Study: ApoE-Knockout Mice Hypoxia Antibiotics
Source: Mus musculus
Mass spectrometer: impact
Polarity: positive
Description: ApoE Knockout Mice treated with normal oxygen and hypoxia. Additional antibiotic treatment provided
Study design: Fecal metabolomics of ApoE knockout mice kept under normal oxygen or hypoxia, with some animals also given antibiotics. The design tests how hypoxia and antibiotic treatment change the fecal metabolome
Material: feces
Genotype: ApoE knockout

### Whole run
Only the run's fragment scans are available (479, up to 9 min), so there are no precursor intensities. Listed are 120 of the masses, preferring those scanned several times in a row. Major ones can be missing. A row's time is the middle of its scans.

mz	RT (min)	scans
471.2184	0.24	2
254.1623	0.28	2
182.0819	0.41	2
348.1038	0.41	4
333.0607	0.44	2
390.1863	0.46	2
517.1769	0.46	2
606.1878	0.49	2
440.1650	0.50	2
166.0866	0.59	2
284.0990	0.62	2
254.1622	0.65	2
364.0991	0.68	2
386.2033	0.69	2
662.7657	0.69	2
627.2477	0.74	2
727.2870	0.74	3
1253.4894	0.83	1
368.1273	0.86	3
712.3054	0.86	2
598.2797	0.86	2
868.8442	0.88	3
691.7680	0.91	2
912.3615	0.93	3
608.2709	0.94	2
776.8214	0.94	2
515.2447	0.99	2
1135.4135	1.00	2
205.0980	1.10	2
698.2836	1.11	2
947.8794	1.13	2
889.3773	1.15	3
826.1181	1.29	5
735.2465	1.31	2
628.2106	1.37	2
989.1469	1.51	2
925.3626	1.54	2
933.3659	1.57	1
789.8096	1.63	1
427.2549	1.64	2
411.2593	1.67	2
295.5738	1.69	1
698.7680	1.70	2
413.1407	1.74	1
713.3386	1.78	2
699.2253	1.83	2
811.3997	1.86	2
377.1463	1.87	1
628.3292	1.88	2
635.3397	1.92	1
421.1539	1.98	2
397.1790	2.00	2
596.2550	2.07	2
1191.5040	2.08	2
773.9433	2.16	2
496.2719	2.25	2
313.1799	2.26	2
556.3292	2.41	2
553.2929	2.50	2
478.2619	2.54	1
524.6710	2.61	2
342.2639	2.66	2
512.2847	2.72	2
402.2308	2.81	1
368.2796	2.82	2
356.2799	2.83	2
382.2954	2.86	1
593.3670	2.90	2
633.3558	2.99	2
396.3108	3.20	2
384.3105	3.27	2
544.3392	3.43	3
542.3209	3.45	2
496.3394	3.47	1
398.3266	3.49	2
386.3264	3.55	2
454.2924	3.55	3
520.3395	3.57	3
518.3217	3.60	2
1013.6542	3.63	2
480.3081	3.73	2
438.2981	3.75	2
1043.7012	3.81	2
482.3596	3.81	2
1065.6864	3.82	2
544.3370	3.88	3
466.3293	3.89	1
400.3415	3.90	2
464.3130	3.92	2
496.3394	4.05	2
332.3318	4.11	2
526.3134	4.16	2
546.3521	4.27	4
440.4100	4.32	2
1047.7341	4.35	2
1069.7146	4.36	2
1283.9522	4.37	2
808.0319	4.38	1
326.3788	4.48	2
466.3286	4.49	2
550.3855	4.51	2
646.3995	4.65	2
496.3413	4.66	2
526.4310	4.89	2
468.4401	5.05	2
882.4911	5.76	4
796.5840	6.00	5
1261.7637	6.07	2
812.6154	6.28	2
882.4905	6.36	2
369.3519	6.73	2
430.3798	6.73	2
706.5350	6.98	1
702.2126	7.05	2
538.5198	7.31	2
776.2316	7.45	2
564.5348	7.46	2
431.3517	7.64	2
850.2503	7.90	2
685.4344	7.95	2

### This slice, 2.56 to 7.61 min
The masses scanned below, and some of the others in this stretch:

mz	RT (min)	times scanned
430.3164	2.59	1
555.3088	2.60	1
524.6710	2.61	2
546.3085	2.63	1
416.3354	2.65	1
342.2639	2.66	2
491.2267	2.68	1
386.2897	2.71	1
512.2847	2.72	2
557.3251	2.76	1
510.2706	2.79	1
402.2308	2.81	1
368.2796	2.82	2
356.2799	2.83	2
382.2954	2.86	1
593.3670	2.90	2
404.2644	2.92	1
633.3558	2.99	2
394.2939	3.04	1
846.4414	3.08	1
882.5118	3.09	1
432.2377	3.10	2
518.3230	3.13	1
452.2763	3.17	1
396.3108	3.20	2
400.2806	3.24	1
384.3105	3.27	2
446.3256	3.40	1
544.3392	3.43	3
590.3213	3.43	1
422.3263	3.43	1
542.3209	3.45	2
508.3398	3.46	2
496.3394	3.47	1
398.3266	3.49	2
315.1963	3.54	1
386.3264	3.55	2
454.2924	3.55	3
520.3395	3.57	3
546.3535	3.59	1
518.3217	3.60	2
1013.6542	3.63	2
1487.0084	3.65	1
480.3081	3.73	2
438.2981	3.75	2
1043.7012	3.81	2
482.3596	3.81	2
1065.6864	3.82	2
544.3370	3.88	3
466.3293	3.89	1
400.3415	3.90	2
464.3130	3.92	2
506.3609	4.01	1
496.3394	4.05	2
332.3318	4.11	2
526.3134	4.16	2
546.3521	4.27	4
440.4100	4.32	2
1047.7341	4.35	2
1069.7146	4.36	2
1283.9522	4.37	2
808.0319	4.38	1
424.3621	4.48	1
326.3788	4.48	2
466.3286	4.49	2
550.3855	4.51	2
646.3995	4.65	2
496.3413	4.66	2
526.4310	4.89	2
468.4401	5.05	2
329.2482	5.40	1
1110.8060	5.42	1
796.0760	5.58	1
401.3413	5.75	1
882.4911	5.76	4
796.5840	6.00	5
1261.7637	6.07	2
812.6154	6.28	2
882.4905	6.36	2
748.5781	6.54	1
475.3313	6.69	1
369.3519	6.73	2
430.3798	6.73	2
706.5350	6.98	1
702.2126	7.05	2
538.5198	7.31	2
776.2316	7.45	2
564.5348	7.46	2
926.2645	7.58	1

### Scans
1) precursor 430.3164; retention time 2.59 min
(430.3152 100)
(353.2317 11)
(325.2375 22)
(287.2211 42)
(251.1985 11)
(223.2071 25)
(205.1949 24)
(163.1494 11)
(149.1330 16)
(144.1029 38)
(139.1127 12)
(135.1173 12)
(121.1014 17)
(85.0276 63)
Level 3: CAR 16:1;O2 | C23H43NO6 | [M+H]+.
Assigned peaks: 85.0276 C4H5O2+ | 121.1014 C9H13+ | 135.1173 C10H15+ | 139.1127 C9H15O+ | 144.1029 C7H14NO2+ | 149.1330 C11H17+ | 163.1494 C12H19+ | 205.1949 C15H25+ | 223.2071 C15H27O+ | 251.1985 C16H27O2+ | 287.2211 C16H31O4+ | 325.2375 C19H33O4+ | 353.2317 C20H33O5+ | 430.3152 precursor

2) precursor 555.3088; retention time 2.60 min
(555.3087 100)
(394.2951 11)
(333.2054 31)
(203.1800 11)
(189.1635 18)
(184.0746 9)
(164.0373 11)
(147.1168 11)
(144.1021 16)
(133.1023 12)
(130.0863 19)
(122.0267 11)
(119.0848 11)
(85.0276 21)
Tentative composition C28H47N2O7S+. This scan alone may not settle the call.
Assigned peaks: 85.0276 C4H5O2+ | 119.0848 C9H11+ | 122.0267 C3H8NO2S+ | 130.0863 C6H12NO2+ | 133.1023 C10H13+ | 144.1021 C7H14NO2+ | 147.1168 C11H15+ | 164.0373 C5H10NO3S+ | 189.1635 C14H21+ | 203.1800 C15H23+ | 555.3087 precursor

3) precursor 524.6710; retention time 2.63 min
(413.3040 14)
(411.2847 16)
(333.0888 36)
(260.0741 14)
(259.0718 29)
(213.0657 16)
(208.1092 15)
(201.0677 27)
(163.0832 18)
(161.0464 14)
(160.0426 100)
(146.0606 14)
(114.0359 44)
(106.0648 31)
Unknown.

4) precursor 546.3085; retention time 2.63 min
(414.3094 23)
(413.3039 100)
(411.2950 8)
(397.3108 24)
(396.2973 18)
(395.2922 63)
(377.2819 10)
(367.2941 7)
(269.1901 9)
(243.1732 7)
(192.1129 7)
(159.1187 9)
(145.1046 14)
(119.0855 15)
Composition C27H48NO8S+; not identified further. This ion alone may not settle the call.

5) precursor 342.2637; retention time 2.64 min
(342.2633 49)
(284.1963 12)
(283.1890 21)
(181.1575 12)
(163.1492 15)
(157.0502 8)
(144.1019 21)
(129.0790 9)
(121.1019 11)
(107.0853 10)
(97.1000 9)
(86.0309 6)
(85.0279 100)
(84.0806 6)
Fragments are those of a acylcarnitine. Mass fits CAR 12:1, C19H35NO4, as [M+H]+. Double-bond position and branching are not determined.
Assigned peaks: 84.0806 C5H10N+ | 85.0279 C4H5O2+ | 97.1000 C7H13+ | 107.0853 C8H11+ | 121.1019 C9H13+ | 144.1019 C7H14NO2+ | 157.0502 C7H9O4+ | 163.1492 C12H19+ | 181.1575 C12H21O+ | 283.1890 C16H27O4+ | 342.2633 precursor

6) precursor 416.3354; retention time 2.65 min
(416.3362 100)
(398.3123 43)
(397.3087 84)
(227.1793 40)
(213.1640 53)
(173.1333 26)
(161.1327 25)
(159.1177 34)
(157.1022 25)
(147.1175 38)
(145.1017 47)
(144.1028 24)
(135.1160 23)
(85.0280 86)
[M+H]+ of CAR 16:0;O, C23H45NO5 (rule-based lipid annotation). The places of the oxygens and of any double bond are not determined.
Assigned peaks: 85.0280 C4H5O2+ | 135.1160 C10H15+ | 144.1028 C7H14NO2+ | 145.1017 C11H13+ | 147.1175 C11H15+ | 157.1022 C12H13+ | 159.1177 C12H15+ | 161.1327 C12H17+ | 173.1333 C13H17+ | 213.1640 C16H21+ | 227.1793 C17H23+ | 416.3362 precursor

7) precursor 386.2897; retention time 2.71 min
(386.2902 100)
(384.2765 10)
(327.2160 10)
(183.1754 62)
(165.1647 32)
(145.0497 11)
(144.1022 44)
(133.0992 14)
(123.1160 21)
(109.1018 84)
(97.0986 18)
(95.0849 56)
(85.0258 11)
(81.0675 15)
Tentative composition C21H40NO5+.
Assigned peaks: 95.0849 C7H11+ | 109.1018 C8H13+ | 123.1160 C9H15+ | 144.1022 C7H14NO2+ | 145.0497 C6H9O4+ | 165.1647 C12H21+ | 183.1754 C12H23O+ | 327.2160 C18H31O5+ | 386.2902 precursor

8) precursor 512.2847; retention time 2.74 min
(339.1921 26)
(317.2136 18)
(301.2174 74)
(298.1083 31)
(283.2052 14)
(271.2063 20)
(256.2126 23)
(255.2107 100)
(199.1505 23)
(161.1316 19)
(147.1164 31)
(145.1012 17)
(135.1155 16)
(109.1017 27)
Tentative composition C26H42NO9+.
Assigned peaks: 109.1017 C8H13+ | 135.1155 C10H15+ | 145.1012 C11H13+ | 147.1164 C11H15+ | 161.1316 C12H17+ | 255.2107 C19H27+ | 271.2063 C19H27O+ | 283.2052 C20H27O+ | 301.2174 C20H29O2+

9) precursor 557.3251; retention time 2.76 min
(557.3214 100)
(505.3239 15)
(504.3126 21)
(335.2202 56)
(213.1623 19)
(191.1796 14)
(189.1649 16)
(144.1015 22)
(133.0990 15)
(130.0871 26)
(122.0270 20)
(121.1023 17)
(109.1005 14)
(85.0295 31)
Low-mass fragments fit 121.1023 C9H13+, 85.0295 C4H5O2+.

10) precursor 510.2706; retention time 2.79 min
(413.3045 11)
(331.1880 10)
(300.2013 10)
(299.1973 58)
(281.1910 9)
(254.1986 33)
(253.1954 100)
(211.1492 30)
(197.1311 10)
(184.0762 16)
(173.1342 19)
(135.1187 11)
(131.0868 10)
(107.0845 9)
Tentative composition C26H40NO9+.
Assigned peaks: 107.0845 C8H11+ | 131.0868 C10H11+ | 173.1342 C13H17+ | 184.0762 C12H10NO+ | 197.1311 C15H17+ | 211.1492 C16H19+ | 253.1954 C19H25+ | 281.1910 C20H25O+ | 331.1880 C20H27O4+

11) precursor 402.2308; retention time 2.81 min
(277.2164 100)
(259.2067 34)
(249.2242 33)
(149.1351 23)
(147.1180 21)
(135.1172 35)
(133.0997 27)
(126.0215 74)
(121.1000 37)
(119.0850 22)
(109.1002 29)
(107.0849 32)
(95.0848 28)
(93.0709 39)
A weak lead: FA 18:3;O amide of taurine, C20H35NO5S, [M+H]+.
Assigned peaks: 93.0709 C7H9+ | 95.0848 C7H11+ | 107.0849 C8H11+ | 109.1002 C8H13+ | 119.0850 C9H11+ | 121.1000 C9H13+ | 126.0215 C2H8NO3S+ | 133.0997 C10H13+ | 135.1172 C10H15+ | 147.1180 C11H15+ | 277.2164 C18H29O2+

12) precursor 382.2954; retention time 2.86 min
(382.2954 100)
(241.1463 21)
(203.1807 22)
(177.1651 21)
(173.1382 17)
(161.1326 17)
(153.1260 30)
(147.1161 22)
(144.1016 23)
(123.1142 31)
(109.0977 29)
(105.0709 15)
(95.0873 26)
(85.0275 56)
Tentative composition C22H40NO4+.

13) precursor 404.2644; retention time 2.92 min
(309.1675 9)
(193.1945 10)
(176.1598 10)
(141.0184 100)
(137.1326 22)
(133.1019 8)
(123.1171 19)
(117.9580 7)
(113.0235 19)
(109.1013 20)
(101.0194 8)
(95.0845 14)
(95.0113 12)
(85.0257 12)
Tentative composition C20H38NO7+.
Candidates for C20H34O7 [M+NH4]+, with the chance of each: CCCCCCCCCCCCCC(=O)OCC(O)C1OC(=O)C(O)=C1O 0.21 | CCCCCCCCCCCCOC1=C(O)C(C(O)COC(C)=O)OC1=O 0.04 | CCCCCCCCCCCCCC(=O)OCC(O)C1OC(=O)C(O)C1=O 0.03 | not listed 0.72
Assigned peaks: 95.0113 C5H3O2+ | 95.0845 C7H11+ | 109.1013 C8H13+ | 113.0235 C5H5O3+ | 123.1171 C9H15+ | 133.1019 C10H13+ | 137.1326 C10H17+ | 141.0184 C6H5O4+ | 193.1945 C14H25+ | 309.1675 C17H25O5+

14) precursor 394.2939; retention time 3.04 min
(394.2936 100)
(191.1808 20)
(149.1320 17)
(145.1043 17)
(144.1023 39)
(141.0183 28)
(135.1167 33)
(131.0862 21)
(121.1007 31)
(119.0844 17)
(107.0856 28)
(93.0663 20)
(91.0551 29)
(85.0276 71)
Tentative composition C23H40NO4+.
Assigned peaks: 85.0276 C4H5O2+ | 91.0551 C7H7+ | 107.0856 C8H11+ | 119.0844 C9H11+ | 121.1007 C9H13+ | 131.0862 C10H11+ | 135.1167 C10H15+ | 141.0183 C6H5O4+ | 144.1023 C7H14NO2+ | 149.1320 C11H17+ | 191.1808 C14H23+ | 394.2936 precursor

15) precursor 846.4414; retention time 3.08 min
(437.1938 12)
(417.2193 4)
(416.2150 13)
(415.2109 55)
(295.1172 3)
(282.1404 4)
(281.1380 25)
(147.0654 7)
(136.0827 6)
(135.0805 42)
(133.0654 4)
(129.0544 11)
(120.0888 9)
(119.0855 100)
Tentative composition C48H64NO12+. This ion alone may not settle the call.
Assigned peaks: 119.0855 C9H11+ | 129.0544 C6H9O3+ | 135.0805 C9H11O+ | 147.0654 C6H11O4+ | 281.1380 C15H21O5+ | 415.2109 C24H31O6+

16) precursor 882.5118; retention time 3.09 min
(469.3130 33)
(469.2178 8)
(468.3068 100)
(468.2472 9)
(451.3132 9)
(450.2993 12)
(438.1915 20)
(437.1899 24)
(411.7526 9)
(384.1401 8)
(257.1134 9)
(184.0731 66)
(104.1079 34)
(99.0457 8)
Low-mass fragments fit 104.1079 C5H14NO+, 99.0457 C5H7O2+.

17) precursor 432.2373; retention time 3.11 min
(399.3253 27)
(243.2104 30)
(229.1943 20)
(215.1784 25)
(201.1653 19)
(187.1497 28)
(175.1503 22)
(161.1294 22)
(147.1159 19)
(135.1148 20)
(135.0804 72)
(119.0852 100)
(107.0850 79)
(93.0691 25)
Tentative composition C24H34NO6+.
Assigned peaks: 93.0691 C7H9+ | 107.0850 C8H11+ | 119.0852 C9H11+ | 135.0804 C9H11O+ | 147.1159 C11H15+ | 187.1497 C14H19+ | 201.1653 C15H21+ | 215.1784 C16H23+ | 229.1943 C17H25+ | 243.2104 C18H27+

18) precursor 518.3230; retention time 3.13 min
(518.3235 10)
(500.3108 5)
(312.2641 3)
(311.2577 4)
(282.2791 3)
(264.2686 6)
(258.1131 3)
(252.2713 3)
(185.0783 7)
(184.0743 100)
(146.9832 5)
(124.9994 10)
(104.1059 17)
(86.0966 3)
Ion C26H49NO7P+, likely [M+H]+ of C26H48NO7P; structure open. Class: Glycerophospholipids.
Assigned peaks: 104.1059 C5H14NO+ | 124.9994 C2H6O4P+ | 146.9832 C4H4O4P+ | 264.2686 C18H34N+ | 311.2577 C19H35O3+ | 500.3108 C26H47NO6P+ | 518.3235 precursor

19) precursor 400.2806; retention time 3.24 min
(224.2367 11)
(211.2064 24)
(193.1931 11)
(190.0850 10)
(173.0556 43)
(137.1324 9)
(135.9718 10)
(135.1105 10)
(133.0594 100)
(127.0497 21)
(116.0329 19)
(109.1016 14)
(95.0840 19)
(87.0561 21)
Tentative composition C20H38N3O5+.
Candidates for C20H37N3O5 [M+H]+, with the chance of each: CCCCCCCCCCCCCC(=O)NCC(=O)NC(CC(N)=O)C(=O)O 0.40 | CCCCCCCCCCCCCC(=O)NCC(=O)NCC(=O)NCC(=O)O 0.07 | not listed 0.53
Assigned peaks: 87.0561 C3H7N2O+ | 95.0840 C7H11+ | 109.1016 C8H13+ | 116.0329 C4H6NO3+ | 127.0497 C5H7N2O2+ | 133.0594 C4H9N2O3+ | 137.1324 C10H17+ | 173.0556 C6H9N2O4+ | 190.0850 C11H12NO2+ | 211.2064 C14H27O+ | 224.2367 C15H30N+

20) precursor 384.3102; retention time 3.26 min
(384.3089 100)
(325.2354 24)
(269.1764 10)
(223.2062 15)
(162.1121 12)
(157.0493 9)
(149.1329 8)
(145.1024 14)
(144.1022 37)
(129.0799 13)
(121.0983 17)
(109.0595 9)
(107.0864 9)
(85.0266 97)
Tentative composition C22H42NO4+. Class: Fatty Acyls.
Assigned peaks: 107.0864 C8H11+ | 144.1022 C7H14NO2+ | 145.1024 C11H13+ | 149.1329 C11H17+ | 157.0493 C7H9O4+ | 162.1121 C7H16NO3+ | 223.2062 C15H27O+ | 269.1764 C15H25O4+ | 325.2354 C19H33O4+ | 384.3089 precursor

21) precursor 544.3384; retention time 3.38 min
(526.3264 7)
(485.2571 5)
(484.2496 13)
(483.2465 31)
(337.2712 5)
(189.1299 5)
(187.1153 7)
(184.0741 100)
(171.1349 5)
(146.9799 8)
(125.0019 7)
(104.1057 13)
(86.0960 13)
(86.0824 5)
A weak lead: LPC 20:4, C28H50NO7P, [M+H]+.
Assigned peaks: 86.0960 C5H12N+ | 104.1057 C5H14NO+ | 337.2712 C21H37O3+ | 526.3264 C28H49NO6P+

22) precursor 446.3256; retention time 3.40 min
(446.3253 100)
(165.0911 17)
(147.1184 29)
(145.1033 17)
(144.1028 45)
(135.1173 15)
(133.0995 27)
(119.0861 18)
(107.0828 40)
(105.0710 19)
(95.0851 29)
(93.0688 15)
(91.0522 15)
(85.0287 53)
Ion C27H44NO4+, likely [M+H-H2O]+ of C27H45NO5; structure open.
Assigned peaks: 85.0287 C4H5O2+ | 93.0688 C7H9+ | 95.0851 C7H11+ | 105.0710 C8H9+ | 119.0861 C9H11+ | 135.1173 C10H15+ | 144.1028 C7H14NO2+ | 147.1184 C11H15+ | 165.0911 C10H13O2+ | 446.3253 precursor

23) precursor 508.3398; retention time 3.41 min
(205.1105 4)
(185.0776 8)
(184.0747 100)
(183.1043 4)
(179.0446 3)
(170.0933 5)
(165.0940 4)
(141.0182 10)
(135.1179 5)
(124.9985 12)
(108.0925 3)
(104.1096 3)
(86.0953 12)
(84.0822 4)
Ion C25H51NO7P+, likely [M+H]+ of C25H50NO7P; structure open. Class: Glycerophospholipids.
Assigned peaks: 86.0953 C5H12N+ | 124.9985 C2H6O4P+ | 135.1179 C10H15+ | 141.0182 C6H5O4+ | 170.0933 C5H17NO3P+

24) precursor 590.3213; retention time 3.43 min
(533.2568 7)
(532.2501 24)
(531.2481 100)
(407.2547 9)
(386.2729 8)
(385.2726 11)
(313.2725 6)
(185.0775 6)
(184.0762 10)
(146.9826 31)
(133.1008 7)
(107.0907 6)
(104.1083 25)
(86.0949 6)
A weak lead: LPC 22:6, C30H50NO7P, [M+Na]+.
Assigned peaks: 86.0949 C5H12N+ | 104.1083 C5H14NO+ | 133.1008 C10H13+ | 184.0762 C12H10NO+ | 185.0775 C7H14NaO4+ | 313.2725 C19H37O3+ | 531.2481 C27H41NaO7P+

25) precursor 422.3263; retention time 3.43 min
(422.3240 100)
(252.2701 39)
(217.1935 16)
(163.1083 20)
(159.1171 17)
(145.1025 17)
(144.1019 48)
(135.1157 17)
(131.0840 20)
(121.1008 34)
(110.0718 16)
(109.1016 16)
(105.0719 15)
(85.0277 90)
Tentative composition C25H44NO4+.
Assigned peaks: 85.0277 C4H5O2+ | 109.1016 C8H13+ | 121.1008 C9H13+ | 131.0840 C10H11+ | 135.1157 C10H15+ | 144.1019 C7H14NO2+ | 159.1171 C12H15+ | 217.1935 C16H25+ | 252.2701 C17H34N+ | 422.3240 precursor

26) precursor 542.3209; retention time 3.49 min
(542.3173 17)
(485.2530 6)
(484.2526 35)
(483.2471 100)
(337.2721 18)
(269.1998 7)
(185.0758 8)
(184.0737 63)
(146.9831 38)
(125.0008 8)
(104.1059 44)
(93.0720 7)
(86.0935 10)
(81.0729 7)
Probably LPC 18:2, C26H50NO7P, as [M+Na]+.
Assigned peaks: 104.1059 C5H14NO+ | 483.2471 C23H41NaO7P+ | 542.3173 precursor

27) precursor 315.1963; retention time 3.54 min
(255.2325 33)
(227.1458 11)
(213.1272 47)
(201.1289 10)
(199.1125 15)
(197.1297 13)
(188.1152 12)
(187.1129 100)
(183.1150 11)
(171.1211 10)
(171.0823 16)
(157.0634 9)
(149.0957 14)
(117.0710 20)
Ion C20H27O3+, likely [M+H]+ of C20H26O3; structure open.
Candidates for C20H26O3 [M+H]+, with the chance of each: CC(C)c1ccc2c(c1)C(=O)CC1C(C)(C(=O)O)CCCC21C 0.45 | CC(C)c1ccc2c(c1)C(=O)C(O)C1C(C)(C=O)CCCC21C 0.06 | Triptobenzene n, CC(C)c1ccc2c(c1)C(=O)CC1C(C)(CO)C(=O)CCC21C 0.04 | not listed 0.45
Assigned peaks: 117.0710 C9H9+ | 149.0957 C10H13O+ | 157.0634 C11H9O+ | 183.1150 C14H15+ | 187.1129 C13H15O+ | 199.1125 C14H15O+ | 201.1289 C14H17O+ | 213.1272 C15H17O+

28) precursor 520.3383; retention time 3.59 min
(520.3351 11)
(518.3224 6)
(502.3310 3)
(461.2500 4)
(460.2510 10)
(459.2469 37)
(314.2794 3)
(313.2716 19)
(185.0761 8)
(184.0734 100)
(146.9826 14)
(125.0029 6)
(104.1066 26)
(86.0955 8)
A weak lead: LPC 18:2, C26H50NO7P, [M+H]+.
Assigned peaks: 86.0955 C5H12N+ | 104.1066 C5H14NO+ | 146.9826 C4H4O4P+ | 184.0734 C5H15NO4P+ | 313.2716 C19H37O3+ | 520.3351 precursor

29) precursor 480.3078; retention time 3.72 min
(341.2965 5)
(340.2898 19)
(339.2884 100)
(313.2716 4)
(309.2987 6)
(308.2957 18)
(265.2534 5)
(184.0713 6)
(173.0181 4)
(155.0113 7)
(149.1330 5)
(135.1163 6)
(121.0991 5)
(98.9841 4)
Composition C23H47NO7P+; not identified further. This scan alone may not settle the call.
Assigned peaks: 98.9841 H4O4P+ | 135.1163 C10H15+ | 149.1330 C11H17+ | 265.2534 C18H33O+ | 308.2957 C20H38NO+ | 339.2884 C21H39O3+

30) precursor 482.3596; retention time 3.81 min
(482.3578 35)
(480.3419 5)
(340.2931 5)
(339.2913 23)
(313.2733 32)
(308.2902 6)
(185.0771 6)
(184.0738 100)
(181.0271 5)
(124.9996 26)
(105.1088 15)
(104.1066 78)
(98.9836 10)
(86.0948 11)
Probably LPC O-16:0, C24H52NO6P, as [M+H]+.
Assigned peaks: 86.0948 C5H12N+ | 98.9836 H4O4P+ | 104.1066 C5H14NO+ | 124.9996 C2H6O4P+ | 184.0738 C5H15NO4P+ | 313.2733 C19H37O3+ | 339.2913 C21H39O3+ | 482.3578 precursor

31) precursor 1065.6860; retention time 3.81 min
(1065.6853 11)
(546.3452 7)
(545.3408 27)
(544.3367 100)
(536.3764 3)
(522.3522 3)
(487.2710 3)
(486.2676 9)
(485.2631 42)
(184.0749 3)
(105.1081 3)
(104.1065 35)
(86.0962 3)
Composition C52H104N2NaO14P2+; not identified further. Much of the strong signal is not assigned to this ion.

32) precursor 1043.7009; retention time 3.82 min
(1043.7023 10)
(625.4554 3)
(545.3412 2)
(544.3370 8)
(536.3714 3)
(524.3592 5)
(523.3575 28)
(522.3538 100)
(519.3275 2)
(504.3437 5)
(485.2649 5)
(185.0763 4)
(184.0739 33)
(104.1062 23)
Composition C52H105N2O14P2+; not identified further. Much of the strong signal is not assigned to this ion.

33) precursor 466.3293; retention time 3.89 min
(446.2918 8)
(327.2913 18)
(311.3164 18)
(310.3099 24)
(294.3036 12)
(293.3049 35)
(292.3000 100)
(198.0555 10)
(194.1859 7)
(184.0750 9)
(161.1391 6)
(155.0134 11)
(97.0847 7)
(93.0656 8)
Probably LPE O-18:1, C23H48NO6P, as [M+H]+.
Assigned peaks: 292.3000 C20H38N+ | 310.3099 C20H40NO+ | 327.2913 C20H39O3+

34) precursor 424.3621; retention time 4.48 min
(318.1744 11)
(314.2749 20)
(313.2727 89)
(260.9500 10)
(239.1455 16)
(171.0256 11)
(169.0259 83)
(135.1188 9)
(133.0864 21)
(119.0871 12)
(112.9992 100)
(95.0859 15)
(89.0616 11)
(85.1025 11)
Tentative composition C22H50NO6+. This scan alone may not settle the call. Much of the strong signal is not assigned to this ion.

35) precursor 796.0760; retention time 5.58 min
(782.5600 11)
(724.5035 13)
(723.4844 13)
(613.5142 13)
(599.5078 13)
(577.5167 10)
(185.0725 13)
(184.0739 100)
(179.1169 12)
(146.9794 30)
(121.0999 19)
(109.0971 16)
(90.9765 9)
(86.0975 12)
Low-mass fragments fit 86.0975 C5H12N+.

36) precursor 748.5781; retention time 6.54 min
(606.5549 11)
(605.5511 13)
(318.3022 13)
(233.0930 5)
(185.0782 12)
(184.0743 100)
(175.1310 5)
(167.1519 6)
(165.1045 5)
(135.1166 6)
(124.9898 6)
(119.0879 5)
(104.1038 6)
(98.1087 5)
Probably PC 33:0, C41H82NO8P, as [M+H]+.
Assigned peaks: 135.1166 C10H15+ | 233.0930 C10H18O4P+ | 318.3022 C18H40NO3+ | 605.5511 C39H73O4+ | 606.5549 C35H77NO4P+

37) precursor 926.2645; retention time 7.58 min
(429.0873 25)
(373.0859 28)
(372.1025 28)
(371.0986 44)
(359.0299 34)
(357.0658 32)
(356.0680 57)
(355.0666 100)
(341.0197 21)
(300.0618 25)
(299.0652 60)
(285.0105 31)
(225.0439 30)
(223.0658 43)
Reads as siloxane background ion.

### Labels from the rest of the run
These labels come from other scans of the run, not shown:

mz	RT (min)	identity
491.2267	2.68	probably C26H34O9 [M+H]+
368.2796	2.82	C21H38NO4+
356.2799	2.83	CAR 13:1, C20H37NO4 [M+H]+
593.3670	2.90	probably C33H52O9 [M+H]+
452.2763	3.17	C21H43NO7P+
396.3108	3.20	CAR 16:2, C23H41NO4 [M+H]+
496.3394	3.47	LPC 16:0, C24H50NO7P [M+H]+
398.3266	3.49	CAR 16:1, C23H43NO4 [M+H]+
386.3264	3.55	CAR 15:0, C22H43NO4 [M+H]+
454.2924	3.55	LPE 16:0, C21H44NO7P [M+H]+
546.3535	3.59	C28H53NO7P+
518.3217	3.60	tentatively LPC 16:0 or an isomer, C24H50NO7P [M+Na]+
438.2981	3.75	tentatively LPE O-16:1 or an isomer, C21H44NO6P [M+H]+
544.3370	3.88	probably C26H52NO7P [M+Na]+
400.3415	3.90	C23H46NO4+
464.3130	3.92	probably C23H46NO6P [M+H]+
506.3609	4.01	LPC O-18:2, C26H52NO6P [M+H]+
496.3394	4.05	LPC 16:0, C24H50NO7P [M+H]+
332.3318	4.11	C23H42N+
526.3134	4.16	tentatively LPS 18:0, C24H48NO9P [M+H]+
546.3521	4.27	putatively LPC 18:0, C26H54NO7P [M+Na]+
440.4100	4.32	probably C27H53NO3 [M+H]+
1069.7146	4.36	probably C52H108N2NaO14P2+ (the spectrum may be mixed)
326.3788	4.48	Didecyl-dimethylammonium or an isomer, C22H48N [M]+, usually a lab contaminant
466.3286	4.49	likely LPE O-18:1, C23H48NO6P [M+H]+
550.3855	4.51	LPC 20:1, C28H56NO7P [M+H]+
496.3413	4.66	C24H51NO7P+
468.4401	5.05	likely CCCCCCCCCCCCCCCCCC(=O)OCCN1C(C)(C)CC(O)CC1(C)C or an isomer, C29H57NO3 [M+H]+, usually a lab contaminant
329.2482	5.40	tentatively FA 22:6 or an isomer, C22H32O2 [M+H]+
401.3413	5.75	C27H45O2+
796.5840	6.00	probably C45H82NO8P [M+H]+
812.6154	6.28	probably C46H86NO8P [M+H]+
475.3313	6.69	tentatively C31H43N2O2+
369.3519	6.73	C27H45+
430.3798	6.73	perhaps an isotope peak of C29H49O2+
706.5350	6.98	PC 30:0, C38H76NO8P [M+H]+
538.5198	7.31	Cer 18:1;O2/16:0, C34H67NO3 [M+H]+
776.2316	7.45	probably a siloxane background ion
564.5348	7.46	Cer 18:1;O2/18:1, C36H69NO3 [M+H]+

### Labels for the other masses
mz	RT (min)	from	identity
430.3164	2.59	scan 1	CAR 16:1;O2, C23H43NO6 [M+H]+
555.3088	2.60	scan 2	tentatively C28H47N2O7S+
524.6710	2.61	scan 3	unknown
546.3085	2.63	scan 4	probably C27H48NO8S+
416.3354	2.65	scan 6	CAR 16:0;O, C23H45NO5 [M+H]+
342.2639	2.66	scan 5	CAR 12:1, C19H35NO4 [M+H]+
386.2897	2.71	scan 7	tentatively C21H40NO5+
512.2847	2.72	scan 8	tentatively C26H42NO9+
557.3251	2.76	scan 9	unknown
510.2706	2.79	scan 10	tentatively C26H40NO9+
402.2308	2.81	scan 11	tentatively FA 18:3;O amide of taurine, C20H35NO5S [M+H]+
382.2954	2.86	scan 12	tentatively C22H40NO4+
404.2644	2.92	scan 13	tentatively C20H38NO7+
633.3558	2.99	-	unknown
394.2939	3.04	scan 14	tentatively C23H40NO4+
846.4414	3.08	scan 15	tentatively C48H64NO12+
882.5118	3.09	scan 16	unknown
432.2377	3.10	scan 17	tentatively C24H34NO6+
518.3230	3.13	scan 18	probably C26H48NO7P [M+H]+
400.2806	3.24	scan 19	tentatively C20H38N3O5+
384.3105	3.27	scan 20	tentatively C22H42NO4+
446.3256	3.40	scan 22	probably C27H45NO5 [M+H-H2O]+
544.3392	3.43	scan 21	tentatively LPC 20:4, C28H50NO7P [M+H]+
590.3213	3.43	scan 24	tentatively LPC 22:6, C30H50NO7P [M+Na]+
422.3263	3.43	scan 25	tentatively C25H44NO4+
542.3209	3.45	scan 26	likely LPC 18:2, C26H50NO7P [M+Na]+
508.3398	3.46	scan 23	probably C25H50NO7P [M+H]+
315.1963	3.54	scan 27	probably C20H26O3 [M+H]+
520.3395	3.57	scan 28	tentatively LPC 18:2, C26H50NO7P [M+H]+
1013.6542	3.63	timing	probably [2M+Na]+ of the molecule that gives 518.3217 (tentatively LPC 16:0 or an isomer)
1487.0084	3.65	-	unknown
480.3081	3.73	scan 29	probably C23H47NO7P+
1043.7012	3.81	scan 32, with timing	probably [2M+H]+ of the molecule that gives 544.3370 (C26H52NO7P)
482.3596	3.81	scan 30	likely LPC O-16:0, C24H52NO6P [M+H]+
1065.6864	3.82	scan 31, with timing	probably [2M+Na]+ of the molecule that gives 544.3370 (C26H52NO7P)
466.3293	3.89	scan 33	likely LPE O-18:1, C23H48NO6P [M+H]+
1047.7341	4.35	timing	probably [2M+H]+ of the molecule that gives 546.3521 (putatively LPC 18:0)
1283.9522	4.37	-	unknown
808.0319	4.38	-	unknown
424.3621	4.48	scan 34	tentatively C22H50NO6+ (the spectrum may be mixed)
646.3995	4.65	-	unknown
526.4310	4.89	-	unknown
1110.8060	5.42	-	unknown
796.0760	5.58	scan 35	unknown
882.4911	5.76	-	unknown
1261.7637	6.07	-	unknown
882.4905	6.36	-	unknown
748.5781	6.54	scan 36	likely PC 33:0, C41H82NO8P [M+H]+
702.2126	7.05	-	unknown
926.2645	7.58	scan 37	probably a siloxane background ion

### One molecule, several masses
- At 3.60 min, 2 masses probably come from one molecule, tentatively LPC 16:0 or an isomer (C24H50NO7P): 518.3217 [M+Na]+ and 1013.6542 [2M+Na]+.
- At 3.88 min, 3 masses probably come from one molecule, C26H52NO7P: 544.3370 [M+Na]+, 1043.7012 [2M+H]+ and 1065.6864 [2M+Na]+.
- At 4.27 min, 2 masses probably come from one molecule, putatively LPC 18:0 (C26H54NO7P): 546.3521 [M+Na]+ and 1047.7341 [2M+H]+.